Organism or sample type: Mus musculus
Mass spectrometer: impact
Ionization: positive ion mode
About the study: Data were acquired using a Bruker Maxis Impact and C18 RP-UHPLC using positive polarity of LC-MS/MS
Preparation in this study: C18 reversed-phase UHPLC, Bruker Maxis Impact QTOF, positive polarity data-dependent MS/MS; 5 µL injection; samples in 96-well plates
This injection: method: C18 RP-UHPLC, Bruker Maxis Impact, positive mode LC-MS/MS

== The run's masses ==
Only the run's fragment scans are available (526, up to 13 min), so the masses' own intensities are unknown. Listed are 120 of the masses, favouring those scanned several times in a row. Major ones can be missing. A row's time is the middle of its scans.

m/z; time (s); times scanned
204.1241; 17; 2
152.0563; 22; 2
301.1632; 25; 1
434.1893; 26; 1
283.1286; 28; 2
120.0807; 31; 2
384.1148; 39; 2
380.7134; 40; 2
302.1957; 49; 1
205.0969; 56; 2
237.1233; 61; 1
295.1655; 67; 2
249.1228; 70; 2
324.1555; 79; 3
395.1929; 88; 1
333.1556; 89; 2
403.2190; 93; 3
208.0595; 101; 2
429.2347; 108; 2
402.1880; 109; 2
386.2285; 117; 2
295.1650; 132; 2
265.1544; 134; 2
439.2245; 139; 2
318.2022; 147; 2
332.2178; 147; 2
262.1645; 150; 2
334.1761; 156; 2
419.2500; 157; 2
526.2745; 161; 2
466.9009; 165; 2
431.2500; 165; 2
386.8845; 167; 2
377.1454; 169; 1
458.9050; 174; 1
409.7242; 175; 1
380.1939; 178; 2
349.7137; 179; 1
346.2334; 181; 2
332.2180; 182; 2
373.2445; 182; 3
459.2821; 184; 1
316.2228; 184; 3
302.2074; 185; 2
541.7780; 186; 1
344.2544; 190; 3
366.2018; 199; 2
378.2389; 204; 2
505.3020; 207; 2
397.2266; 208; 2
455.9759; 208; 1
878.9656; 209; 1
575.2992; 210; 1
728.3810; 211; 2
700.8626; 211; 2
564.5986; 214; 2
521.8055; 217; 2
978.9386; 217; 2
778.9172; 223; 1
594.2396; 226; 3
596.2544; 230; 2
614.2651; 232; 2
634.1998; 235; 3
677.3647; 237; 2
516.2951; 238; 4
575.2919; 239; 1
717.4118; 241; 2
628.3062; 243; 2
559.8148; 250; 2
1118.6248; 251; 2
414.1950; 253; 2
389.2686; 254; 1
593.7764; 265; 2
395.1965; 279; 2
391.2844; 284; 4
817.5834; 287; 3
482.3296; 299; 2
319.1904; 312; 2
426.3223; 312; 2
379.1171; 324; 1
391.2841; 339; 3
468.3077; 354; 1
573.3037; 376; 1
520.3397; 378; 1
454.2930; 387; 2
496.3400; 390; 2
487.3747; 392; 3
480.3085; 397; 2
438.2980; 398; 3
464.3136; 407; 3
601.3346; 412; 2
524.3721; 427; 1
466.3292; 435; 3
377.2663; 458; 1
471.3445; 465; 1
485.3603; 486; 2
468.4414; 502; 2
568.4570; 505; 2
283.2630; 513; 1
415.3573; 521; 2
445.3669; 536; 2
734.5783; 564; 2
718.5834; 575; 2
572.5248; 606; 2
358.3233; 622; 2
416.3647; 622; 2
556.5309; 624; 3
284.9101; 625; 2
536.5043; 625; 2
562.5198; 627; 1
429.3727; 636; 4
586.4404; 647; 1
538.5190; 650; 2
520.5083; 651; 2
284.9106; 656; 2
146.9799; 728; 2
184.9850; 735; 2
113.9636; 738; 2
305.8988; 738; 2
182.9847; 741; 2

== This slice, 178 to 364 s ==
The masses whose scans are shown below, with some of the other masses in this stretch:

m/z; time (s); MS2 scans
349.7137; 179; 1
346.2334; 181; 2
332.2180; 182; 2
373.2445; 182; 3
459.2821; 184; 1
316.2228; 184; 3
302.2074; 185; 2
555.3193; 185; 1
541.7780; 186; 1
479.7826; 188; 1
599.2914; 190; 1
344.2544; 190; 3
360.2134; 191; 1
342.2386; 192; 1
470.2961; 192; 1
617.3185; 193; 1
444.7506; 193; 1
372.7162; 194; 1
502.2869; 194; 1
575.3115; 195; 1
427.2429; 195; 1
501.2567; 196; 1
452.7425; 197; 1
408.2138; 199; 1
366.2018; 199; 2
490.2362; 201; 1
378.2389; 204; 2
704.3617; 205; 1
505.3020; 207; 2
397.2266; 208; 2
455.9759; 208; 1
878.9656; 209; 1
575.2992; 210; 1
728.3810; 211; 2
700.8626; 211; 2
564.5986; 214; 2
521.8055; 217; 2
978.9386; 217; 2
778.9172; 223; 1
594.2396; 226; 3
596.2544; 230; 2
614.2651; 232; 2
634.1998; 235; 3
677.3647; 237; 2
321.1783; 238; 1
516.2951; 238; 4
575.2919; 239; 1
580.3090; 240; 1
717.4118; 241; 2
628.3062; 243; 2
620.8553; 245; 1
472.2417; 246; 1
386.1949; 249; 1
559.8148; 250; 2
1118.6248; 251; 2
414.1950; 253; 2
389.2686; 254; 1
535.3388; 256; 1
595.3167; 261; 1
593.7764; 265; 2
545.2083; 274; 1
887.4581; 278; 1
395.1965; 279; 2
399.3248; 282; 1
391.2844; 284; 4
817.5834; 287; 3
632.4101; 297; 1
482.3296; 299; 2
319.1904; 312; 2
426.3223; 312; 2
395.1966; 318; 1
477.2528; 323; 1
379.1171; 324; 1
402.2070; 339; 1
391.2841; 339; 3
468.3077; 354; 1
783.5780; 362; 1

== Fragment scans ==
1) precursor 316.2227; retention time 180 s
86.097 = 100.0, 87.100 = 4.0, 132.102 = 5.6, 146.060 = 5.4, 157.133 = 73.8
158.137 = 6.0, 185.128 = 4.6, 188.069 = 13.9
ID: Likely formula C15H29N3O4 ([M+H]+, ion C15H30N3O4+). Estimated probability 0.72.
Peaks:
  86.097 C5H12N+
  132.102 C6H14NO2+ (loss of C9H16N2O2)
  146.060 C9H8NO+
  157.133 C8H17N2O+ (loss of C7H13NO3)
  185.128 C9H17N2O2+ (loss of C6H13NO2)

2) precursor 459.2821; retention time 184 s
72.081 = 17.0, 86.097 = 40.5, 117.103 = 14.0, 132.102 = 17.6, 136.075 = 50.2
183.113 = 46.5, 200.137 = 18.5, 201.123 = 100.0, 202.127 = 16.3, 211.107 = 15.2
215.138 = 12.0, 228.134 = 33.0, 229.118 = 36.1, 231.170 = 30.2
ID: Likely formula C21H38N4O7 ([M+H]+, ion C21H39N4O7+). Estimated probability 0.83.
Peaks:
  72.081 C4H10N+
  86.097 C5H12N+
  132.102 C6H14NO2+
  136.075 C8H10NO+
  183.113 C9H15N2O2+
  201.123 C9H17N2O3+
  211.107 C10H15N2O3+
  228.134 C10H18N3O3+
  229.118 C10H17N2O4+
  231.170 C11H23N2O3+

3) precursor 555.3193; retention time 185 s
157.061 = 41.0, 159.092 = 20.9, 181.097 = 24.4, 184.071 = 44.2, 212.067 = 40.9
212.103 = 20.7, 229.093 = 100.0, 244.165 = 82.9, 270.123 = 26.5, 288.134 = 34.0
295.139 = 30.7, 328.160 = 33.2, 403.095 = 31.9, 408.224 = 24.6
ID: Small ions: 159.092 C10H11N2+, 157.061 C6H9N2O3+. Possible markers: 159.092 (tryptophan immonium).

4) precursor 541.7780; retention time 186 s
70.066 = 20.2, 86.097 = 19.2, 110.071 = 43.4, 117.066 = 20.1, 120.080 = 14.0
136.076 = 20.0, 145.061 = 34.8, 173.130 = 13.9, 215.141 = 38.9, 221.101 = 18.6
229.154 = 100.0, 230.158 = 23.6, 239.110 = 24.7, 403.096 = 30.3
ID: Small ions: 145.061 C5H9N2O3+, 136.076 C8H10NO+, 117.066 C4H9N2O2+, 110.071 C5H8N3+, 86.097 C5H12N+. Possible markers: 136.076 (tyrosine immonium), 110.071 (histidine immonium), 86.097 (leucine or isoleucine immonium).

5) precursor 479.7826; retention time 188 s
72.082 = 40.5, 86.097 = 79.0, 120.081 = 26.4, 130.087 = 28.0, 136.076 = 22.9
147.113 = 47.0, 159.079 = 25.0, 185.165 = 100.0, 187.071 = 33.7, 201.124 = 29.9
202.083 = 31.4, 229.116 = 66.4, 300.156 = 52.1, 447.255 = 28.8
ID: Small ions: 147.113 C6H15N2O2+, 136.076 C8H10NO+, 130.087 C6H12NO2+, 120.081 C8H10N+, 86.097 C5H12N+. Possible markers: 136.076 (tyrosine immonium), 120.081 (phenylalanine immonium).

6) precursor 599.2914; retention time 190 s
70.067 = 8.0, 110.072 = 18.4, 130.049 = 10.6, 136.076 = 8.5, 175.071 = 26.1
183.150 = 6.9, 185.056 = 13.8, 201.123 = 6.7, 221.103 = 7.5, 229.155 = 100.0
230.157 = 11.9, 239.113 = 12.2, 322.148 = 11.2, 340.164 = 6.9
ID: Small ions: 136.076 C8H10NO+.

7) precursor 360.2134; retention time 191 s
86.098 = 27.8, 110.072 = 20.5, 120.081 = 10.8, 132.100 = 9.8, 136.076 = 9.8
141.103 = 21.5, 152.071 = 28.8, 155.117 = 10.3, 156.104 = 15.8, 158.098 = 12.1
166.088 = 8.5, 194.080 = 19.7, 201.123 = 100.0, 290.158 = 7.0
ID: Likely formula C16H29N3O6 ([M+H]+, ion C16H30N3O6+). Estimated probability 0.93. Class: Polypeptides. This scan alone may not settle the call.
Peaks:
  110.072 C5H8N3+
  120.081 C8H10N+
  136.076 C8H10NO+
  141.103 C7H13N2O+
  152.071 C8H10NO2+
  155.117 C8H15N2O+
  194.080 C10H12NO3+
  201.123 C9H17N2O3+ (loss of C7H13NO3)
Candidates for C16H29N3O6 [M+H]+, with the chance of each:
  Asp-Ile-Ile, CCC(C)C(NC(=O)C(NC(=O)C(N)CC(=O)O)C(C)CC)C(=O)O (0.10)
  Asp-Leu-Ile, CCC(C)C(NC(=O)C(CC(C)C)NC(=O)C(N)CC(=O)O)C(=O)O (0.07)
  Asp-Leu-Leu, CC(C)CC(NC(=O)C(CC(C)C)NC(=O)C(N)CC(=O)O)C(=O)O (0.07)
  Asp-Ile-Leu, CCC(C)C(NC(=O)C(N)CC(=O)O)C(=O)NC(CC(C)C)C(=O)O (0.07)
  something else (0.69)

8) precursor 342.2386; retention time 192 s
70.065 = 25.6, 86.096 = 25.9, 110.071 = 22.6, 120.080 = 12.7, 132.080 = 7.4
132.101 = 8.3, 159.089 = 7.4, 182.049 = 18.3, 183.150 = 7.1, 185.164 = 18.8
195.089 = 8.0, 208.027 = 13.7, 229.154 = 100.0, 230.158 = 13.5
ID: Likely formula C17H31N3O4 ([M+H]+, ion C17H32N3O4+). This scan alone may not settle the call. Estimated probability 0.92.
Peaks:
  70.065 C4H8N+
  86.096 C5H12N+
  110.071 C5H8N3+
  120.080 C8H10N+
  132.080 C9H10N+
  132.101 C6H14NO2+
  185.164 C10H21N2O+ (loss of C7H11NO3)
  229.154 C11H21N2O3+ (loss of C6H11NO)
Candidates for C17H31N3O4 [M+H]+, with the chance of each:
  diprotin A, CCC(C)C(N)C(=O)N1CCCC1C(=O)NC(C(=O)O)C(C)CC (0.18)
  Leu-Pro-Ile, CCC(C)C(NC(=O)C1CCCN1C(=O)C(N)CC(C)C)C(=O)O (0.06)
  Ile-Pro-Leu, CCC(C)C(N)C(=O)N1CCCC1C(=O)NC(CC(C)C)C(=O)O (0.05)
  Leu-Pro-Leu, CC(C)CC(N)C(=O)N1CCCC1C(=O)NC(CC(C)C)C(=O)O (0.03)
  something else (0.68)

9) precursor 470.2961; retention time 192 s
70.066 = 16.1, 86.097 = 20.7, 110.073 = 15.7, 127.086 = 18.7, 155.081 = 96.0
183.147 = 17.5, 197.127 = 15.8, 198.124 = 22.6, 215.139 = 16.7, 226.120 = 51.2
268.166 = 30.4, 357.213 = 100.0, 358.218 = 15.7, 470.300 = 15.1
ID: Likely formula C22H39N5O6 ([M+H]+, ion C22H40N5O6+). Estimated probability 0.74.
Peaks:
  86.097 C5H12N+
  127.086 C6H11N2O+
  155.081 C7H11N2O2+
  197.127 C8H15N5O+•
  198.124 C9H16N3O2+
  215.139 C10H19N2O3+
  357.213 C16H29N4O5+ (loss of C6H11NO)
  470.300 C22H40N5O6+ precursor

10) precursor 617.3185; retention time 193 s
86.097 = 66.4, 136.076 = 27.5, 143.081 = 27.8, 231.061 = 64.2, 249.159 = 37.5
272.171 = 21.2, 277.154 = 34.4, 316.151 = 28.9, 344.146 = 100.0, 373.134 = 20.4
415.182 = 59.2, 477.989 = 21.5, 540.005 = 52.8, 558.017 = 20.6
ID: Small ions: 143.081 C6H11N2O2+, 136.076 C8H10NO+, 86.097 C5H12N+. Possible markers: 136.076 (tyrosine immonium), 86.097 (leucine or isoleucine immonium).

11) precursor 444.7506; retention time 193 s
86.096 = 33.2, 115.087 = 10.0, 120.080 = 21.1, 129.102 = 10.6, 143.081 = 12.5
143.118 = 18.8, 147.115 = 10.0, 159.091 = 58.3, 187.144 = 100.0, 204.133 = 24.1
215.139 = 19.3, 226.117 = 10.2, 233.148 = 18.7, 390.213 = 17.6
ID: Small ions: 159.091 C10H11N2+, 143.118 C7H15N2O+, 143.081 C6H11N2O2+, 129.102 C6H13N2O+, 120.080 C8H10N+, 115.087 C5H11N2O+, 86.096 C5H12N+. Possible markers: 159.091 (tryptophan immonium), 120.080 (phenylalanine immonium), 86.096 (leucine or isoleucine immonium).

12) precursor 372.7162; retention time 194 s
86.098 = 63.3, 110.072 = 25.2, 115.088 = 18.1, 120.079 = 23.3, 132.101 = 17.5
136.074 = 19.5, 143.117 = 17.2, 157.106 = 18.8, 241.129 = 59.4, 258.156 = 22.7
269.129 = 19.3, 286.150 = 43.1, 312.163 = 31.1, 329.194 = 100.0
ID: Small ions: 143.117 C7H15N2O+.

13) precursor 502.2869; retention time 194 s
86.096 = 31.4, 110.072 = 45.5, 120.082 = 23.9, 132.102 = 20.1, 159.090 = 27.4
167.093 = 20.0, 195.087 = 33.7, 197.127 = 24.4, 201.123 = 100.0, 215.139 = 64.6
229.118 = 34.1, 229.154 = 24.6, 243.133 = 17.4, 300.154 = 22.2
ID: Likely formula C22H39N5O8 ([M+H]+, ion C22H40N5O8+). This scan alone may not settle the call. Estimated probability 0.90.
Peaks:
  86.096 C5H12N+
  110.072 C5H8N3+
  132.102 C6H14NO2+
  167.093 C7H11N4O+
  195.087 C8H11N4O2+
  197.127 C10H17N2O2+
  201.123 C9H17N2O3+
  215.139 C10H19N2O3+
  229.118 C10H17N2O4+
  229.154 C11H21N2O3+
  243.133 C9H17N5O3+•
  300.154 C13H22N3O5+

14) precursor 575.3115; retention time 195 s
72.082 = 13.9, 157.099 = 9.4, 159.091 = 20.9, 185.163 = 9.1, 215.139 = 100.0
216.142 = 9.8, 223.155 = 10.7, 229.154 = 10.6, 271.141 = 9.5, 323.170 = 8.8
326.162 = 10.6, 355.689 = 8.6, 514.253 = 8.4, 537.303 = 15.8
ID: Small ions: 159.091 C10H11N2+. Possible markers: 159.091 (tryptophan immonium).

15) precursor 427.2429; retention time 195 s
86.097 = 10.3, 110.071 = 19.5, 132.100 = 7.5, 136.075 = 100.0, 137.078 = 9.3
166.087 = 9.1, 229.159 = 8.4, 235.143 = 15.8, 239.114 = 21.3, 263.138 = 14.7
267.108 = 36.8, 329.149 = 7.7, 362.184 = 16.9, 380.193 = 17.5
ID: Small ions: 136.075 C8H10NO+, 110.071 C5H8N3+. Possible markers: 136.075 (tyrosine immonium), 110.071 (histidine immonium).

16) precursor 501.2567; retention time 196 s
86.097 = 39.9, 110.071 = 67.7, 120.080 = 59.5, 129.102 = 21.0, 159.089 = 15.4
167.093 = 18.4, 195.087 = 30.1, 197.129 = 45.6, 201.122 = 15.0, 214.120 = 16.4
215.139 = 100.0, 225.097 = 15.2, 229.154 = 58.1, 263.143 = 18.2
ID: Small ions: 167.093 C7H11N4O+, 129.102 C6H13N2O+, 120.080 C8H10N+, 110.071 C5H8N3+. Possible markers: 120.080 (phenylalanine immonium), 110.071 (histidine immonium).

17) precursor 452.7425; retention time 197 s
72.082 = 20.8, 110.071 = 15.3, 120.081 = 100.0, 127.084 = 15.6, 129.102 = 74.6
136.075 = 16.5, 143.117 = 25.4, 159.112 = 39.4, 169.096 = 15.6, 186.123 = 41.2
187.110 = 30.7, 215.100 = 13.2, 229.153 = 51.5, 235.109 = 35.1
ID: Small ions: 159.112 C7H15N2O2+, 129.102 C6H13N2O+, 120.081 C8H10N+, 110.071 C5H8N3+. Possible markers: 120.081 (phenylalanine immonium), 110.071 (histidine immonium).

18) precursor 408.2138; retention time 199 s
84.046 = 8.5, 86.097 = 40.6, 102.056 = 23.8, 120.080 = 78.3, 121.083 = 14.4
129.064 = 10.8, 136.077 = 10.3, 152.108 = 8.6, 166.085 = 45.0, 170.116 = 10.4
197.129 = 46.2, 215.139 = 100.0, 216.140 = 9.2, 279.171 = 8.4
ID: [M+H]+ of C20H29N3O6; a weak lead is Glu-Ile-Phe, CCC(C)C(NC(=O)C(N)CCC(=O)O)C(=O)NC(Cc1ccccc1)C(=O)O or something close to it. Estimated probability 0.53.
Peaks:
  86.097 C5H12N+
  102.056 C4H8NO2+
  120.080 C8H10N+
  166.085 C9H12NO2+
  197.129 C10H17N2O2+
  215.139 C10H19N2O3+ (loss of C10H11NO3)

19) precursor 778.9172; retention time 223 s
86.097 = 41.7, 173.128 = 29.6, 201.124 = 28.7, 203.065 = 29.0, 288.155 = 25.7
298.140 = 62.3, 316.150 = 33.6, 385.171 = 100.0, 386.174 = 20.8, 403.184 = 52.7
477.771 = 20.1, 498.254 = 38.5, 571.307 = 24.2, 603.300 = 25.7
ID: Not annotated.

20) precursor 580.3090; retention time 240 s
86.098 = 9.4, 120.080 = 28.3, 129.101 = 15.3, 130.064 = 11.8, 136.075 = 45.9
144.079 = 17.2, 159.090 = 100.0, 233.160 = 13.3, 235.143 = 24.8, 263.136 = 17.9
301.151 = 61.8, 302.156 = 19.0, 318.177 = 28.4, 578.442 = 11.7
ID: Small ions: 120.080 C8H10N+. Possible markers: 120.080 (phenylalanine immonium).

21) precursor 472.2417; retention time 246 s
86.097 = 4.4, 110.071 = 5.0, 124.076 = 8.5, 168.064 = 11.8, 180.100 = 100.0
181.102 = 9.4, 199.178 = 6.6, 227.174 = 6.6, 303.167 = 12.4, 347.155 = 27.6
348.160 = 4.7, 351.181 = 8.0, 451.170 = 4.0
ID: Small ions: 124.076 C7H10NO+, 110.071 C5H8N3+.

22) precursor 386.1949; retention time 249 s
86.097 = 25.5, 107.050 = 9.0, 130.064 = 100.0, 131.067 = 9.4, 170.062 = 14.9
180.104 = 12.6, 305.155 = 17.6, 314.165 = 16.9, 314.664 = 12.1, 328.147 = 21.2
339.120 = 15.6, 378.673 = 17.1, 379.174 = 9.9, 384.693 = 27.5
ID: Not annotated.

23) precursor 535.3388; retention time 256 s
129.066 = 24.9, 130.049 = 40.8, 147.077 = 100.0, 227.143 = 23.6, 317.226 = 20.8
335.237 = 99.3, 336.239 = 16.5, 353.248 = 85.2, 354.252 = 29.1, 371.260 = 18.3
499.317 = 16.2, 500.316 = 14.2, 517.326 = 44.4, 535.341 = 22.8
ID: Likely formula C29H46N2O7 ([M+H]+, ion C29H47N2O7+). Estimated probability 0.87. Class: Steroids and steroid derivatives.
Peaks:
  129.066 C5H9N2O2+
  130.049 C5H8NO3+
  147.077 C5H11N2O3+
  227.143 C16H19O+
  353.248 C24H33O2+ (loss of C5H14N2O5)
  371.260 C27H33N+•
  499.317 C29H43N2O5+ (loss of 2 H2O)
  517.326 C29H45N2O6+ (loss of H2O)
  535.341 C29H47N2O7+ precursor

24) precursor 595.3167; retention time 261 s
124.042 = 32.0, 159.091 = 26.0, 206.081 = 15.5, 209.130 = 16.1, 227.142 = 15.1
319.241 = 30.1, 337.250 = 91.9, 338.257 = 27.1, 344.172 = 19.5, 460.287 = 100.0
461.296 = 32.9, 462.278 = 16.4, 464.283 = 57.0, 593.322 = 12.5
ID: Small ions: 159.091 C10H11N2+. Possible markers: 159.091 (tryptophan immonium).

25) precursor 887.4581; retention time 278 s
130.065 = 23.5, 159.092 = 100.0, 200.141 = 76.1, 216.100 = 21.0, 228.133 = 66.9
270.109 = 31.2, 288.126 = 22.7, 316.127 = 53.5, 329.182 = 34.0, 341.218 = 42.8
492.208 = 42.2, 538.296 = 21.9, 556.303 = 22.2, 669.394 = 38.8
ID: Small ions: 159.092 C10H11N2+, 130.065 C9H8N+. Possible markers: 159.092 (tryptophan immonium), 130.065 (indole methylene).

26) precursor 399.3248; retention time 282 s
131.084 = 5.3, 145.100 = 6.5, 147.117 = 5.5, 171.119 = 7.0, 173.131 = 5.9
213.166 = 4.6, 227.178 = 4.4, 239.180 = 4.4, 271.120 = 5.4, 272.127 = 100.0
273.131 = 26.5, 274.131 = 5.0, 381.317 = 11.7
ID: Ion formula probably C27H43O2+. The call may need more than this one scan. Some main peaks are unassigned, so the spectrum may be mixed.

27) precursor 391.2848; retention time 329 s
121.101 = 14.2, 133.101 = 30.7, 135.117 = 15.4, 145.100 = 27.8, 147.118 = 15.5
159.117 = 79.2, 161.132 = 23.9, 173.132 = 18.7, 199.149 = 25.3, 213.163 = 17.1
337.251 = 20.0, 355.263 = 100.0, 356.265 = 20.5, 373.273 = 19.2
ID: Likely formula C24H38O4 ([M+H]+, ion C24H39O4+). Estimated probability 0.79. Class: Steroids and steroid derivatives.
Peaks:
  121.101 C9H13+
  133.101 C10H13+
  135.117 C10H15+
  145.100 C11H13+
  159.117 C12H15+
  161.132 C12H17+
  173.132 C13H17+
  199.149 C15H19+ (loss of C9H20O4)
  213.163 C16H21+ (loss of C8H18O4)
  355.263 C24H35O2+ (loss of 2 H2O)
  373.273 C24H37O3+ (loss of H2O)
Candidates, with the chance of each:
  CC(CCC(=O)O)C1CCC2C3CC(=O)C4CC(O)CCC4(C)C3CCC12C as [M+H]+ (0.16)
  3beta,7beta-Dihydroxychol-5-en-24-oic Acid, CC(CCC(=O)O)C1CCC2C3C(O)C=C4CC(O)CCC4(C)C3CCC12C as [M+H]+ (0.06)
  Muricholic acid, CC(CCC(=O)O)C1CCC2C3C(O)C(O)C4CC(O)CCC4(C)C3CCC12C as [M+H-H2O]+ (0.04)
  12alpha-hydroxy-3-oxo-5beta-cholan-24-oate, CC(CCC(=O)O)C1CCC2C3CCC4CC(=O)CCC4(C)C3CC(O)C12C as [M+H]+ (0.04)
  something else (0.70)

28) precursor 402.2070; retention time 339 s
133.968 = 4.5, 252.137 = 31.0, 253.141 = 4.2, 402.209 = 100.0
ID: Ion formula probably C21H33NNaO3S+. Another ion of the same compound would help confirm this.

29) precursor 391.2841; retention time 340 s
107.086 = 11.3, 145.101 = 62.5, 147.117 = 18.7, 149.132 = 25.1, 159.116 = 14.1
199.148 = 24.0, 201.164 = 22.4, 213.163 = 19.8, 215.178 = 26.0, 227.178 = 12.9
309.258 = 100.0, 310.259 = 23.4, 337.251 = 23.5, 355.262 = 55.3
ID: [M+H]+ of 12-Ketolithocholic acid (C24H38O4); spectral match. CC(CCC(=O)O)C1CCC2C3CCC4CC(O)CCC4(C)C3CC(=O)C12C. (Lipids and lipid-like molecules / Steroids and steroid derivatives).
Peaks:
  107.086 C8H11+
  145.101 C11H13+
  147.117 C11H15+
  149.132 C11H17+
  159.116 C12H15+
  199.148 C15H19+ (loss of C9H20O4)
  201.164 C15H21+ (loss of C9H18O4)
  213.163 C16H21+ (loss of C8H18O4)
  215.178 C16H23+ (loss of C8H16O4)
  309.258 C23H33+
  337.251 C24H33O+ (loss of 3 H2O)
  355.262 C24H35O2+ (loss of 2 H2O)

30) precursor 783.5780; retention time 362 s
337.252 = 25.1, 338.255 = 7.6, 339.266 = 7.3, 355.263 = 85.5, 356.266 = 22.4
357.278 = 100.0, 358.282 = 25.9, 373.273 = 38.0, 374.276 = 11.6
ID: [M+H]+ of C48H78O8; a weak lead is CC(CCC(=O)O)C1CCC2C3C(O)CC4CC(OC(=O)CCC(C)C5CCC6C7C(O)CC8CC(O)CCC8(C)C7CC(O)C56C)CCC4(C)C3CCC12C or something close to it. Estimated probability 0.52.
Peaks:
  337.252 C24H33O+
  355.263 C24H35O2+
  357.278 C24H37O2+
  373.273 C24H37O3+
Candidates for C48H78O8 [M+H]+, with the chance of each:
  CC(CCC(=O)O)C1CCC2C3C(O)CC4CC(OC(=O)CCC(C)C5CCC6C7C(O)CC8CC(O)CCC8(C)C7CC(O)C56C)CCC4(C)C3CCC12C (0.38)
  CC(CCC(=O)OC1CCC2(C)C(C1)CC(O)C1C2CC(O)C2(C)C(C(C)CCC(=O)O)CCC12)C1CCC2C3CCC4CC(O)CCC4(C)C3CC(O)C12C (0.10)
  CC(CCC(=O)OC1CCC2(C)C(C1)CC(O)C1C2CC(O)C2(C)C(C(C)CCC(=O)O)CCC12)C1CCC2C3C(O)CC4CC(O)CCC4(C)C3CCC12C (0.07)
  something else (0.45)

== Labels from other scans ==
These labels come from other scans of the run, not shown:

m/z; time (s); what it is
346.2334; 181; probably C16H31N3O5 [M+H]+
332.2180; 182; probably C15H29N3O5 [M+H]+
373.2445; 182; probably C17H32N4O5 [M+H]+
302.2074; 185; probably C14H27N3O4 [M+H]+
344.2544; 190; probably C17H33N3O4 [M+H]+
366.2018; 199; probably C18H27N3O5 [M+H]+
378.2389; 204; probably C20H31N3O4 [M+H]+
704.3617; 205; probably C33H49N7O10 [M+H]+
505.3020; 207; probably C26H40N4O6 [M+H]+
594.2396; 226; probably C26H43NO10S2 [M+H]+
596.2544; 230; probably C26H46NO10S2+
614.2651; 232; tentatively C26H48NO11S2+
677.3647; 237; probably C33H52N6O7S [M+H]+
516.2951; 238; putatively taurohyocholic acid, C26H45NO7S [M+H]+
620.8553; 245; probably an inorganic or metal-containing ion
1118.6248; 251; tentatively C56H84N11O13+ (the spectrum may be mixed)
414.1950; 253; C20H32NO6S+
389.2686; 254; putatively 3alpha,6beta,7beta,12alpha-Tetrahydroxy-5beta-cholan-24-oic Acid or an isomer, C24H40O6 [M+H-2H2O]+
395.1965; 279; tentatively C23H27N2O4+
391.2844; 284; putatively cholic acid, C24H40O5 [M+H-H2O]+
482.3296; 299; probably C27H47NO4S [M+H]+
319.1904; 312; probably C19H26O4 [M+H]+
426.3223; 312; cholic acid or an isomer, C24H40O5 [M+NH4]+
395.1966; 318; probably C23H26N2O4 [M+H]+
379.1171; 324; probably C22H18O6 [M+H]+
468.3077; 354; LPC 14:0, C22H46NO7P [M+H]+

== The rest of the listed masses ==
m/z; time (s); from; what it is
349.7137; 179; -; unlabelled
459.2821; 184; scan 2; probably C21H38N4O7 [M+H]+
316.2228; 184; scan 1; probably C15H29N3O4 [M+H]+
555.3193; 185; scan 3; unlabelled
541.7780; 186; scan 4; unlabelled
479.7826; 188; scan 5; unlabelled
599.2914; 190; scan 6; unlabelled
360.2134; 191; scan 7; probably C16H29N3O6 [M+H]+
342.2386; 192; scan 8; probably C17H31N3O4 [M+H]+
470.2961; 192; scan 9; probably C22H39N5O6 [M+H]+
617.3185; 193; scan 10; unlabelled
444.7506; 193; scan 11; unlabelled
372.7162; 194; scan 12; unlabelled
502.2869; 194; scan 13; probably C22H39N5O8 [M+H]+
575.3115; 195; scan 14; unlabelled
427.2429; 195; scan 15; unlabelled
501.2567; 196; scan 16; unlabelled
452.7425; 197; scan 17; unlabelled
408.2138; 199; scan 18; tentatively Glu-Ile-Phe or an isomer, C20H29N3O6 [M+H]+
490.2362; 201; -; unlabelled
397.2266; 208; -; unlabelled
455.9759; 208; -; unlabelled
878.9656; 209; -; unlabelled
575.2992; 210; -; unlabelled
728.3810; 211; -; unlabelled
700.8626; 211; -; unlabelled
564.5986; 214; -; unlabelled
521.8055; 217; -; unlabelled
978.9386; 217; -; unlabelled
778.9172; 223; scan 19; unlabelled
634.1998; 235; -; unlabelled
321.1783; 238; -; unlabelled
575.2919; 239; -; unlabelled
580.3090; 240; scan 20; unlabelled
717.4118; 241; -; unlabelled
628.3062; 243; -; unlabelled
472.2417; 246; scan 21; unlabelled
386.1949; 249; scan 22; unlabelled
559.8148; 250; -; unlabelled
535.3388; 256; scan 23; probably C29H46N2O7 [M+H]+
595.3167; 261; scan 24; unlabelled
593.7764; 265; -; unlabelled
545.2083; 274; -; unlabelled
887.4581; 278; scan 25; unlabelled
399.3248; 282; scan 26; tentatively C27H43O2+ (the spectrum may be mixed)
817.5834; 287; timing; probably [2M+H]+ of the molecule that gives 391.2844 (putatively cholic acid)
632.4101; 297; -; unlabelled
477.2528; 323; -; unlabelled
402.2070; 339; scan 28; tentatively C21H33NNaO3S+
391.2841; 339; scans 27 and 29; putatively 12-Ketolithocholic acid, C24H38O4 [M+H]+
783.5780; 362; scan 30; tentatively CC(CCC(=O)O)C1CCC2C3C(O)CC4CC(OC(=O)CCC(C)C5CCC6C7C(O)CC8CC(O)CCC8(C)C7CC(O)C56C)CCC4(C)C3CCC12C or an isomer, C48H78O8 [M+H]+

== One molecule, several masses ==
- At 284 s, 2 masses probably come from one molecule, putatively cholic acid (C24H40O5): 391.2844 [M+H-H2O]+ and 817.5834 [2M+H]+.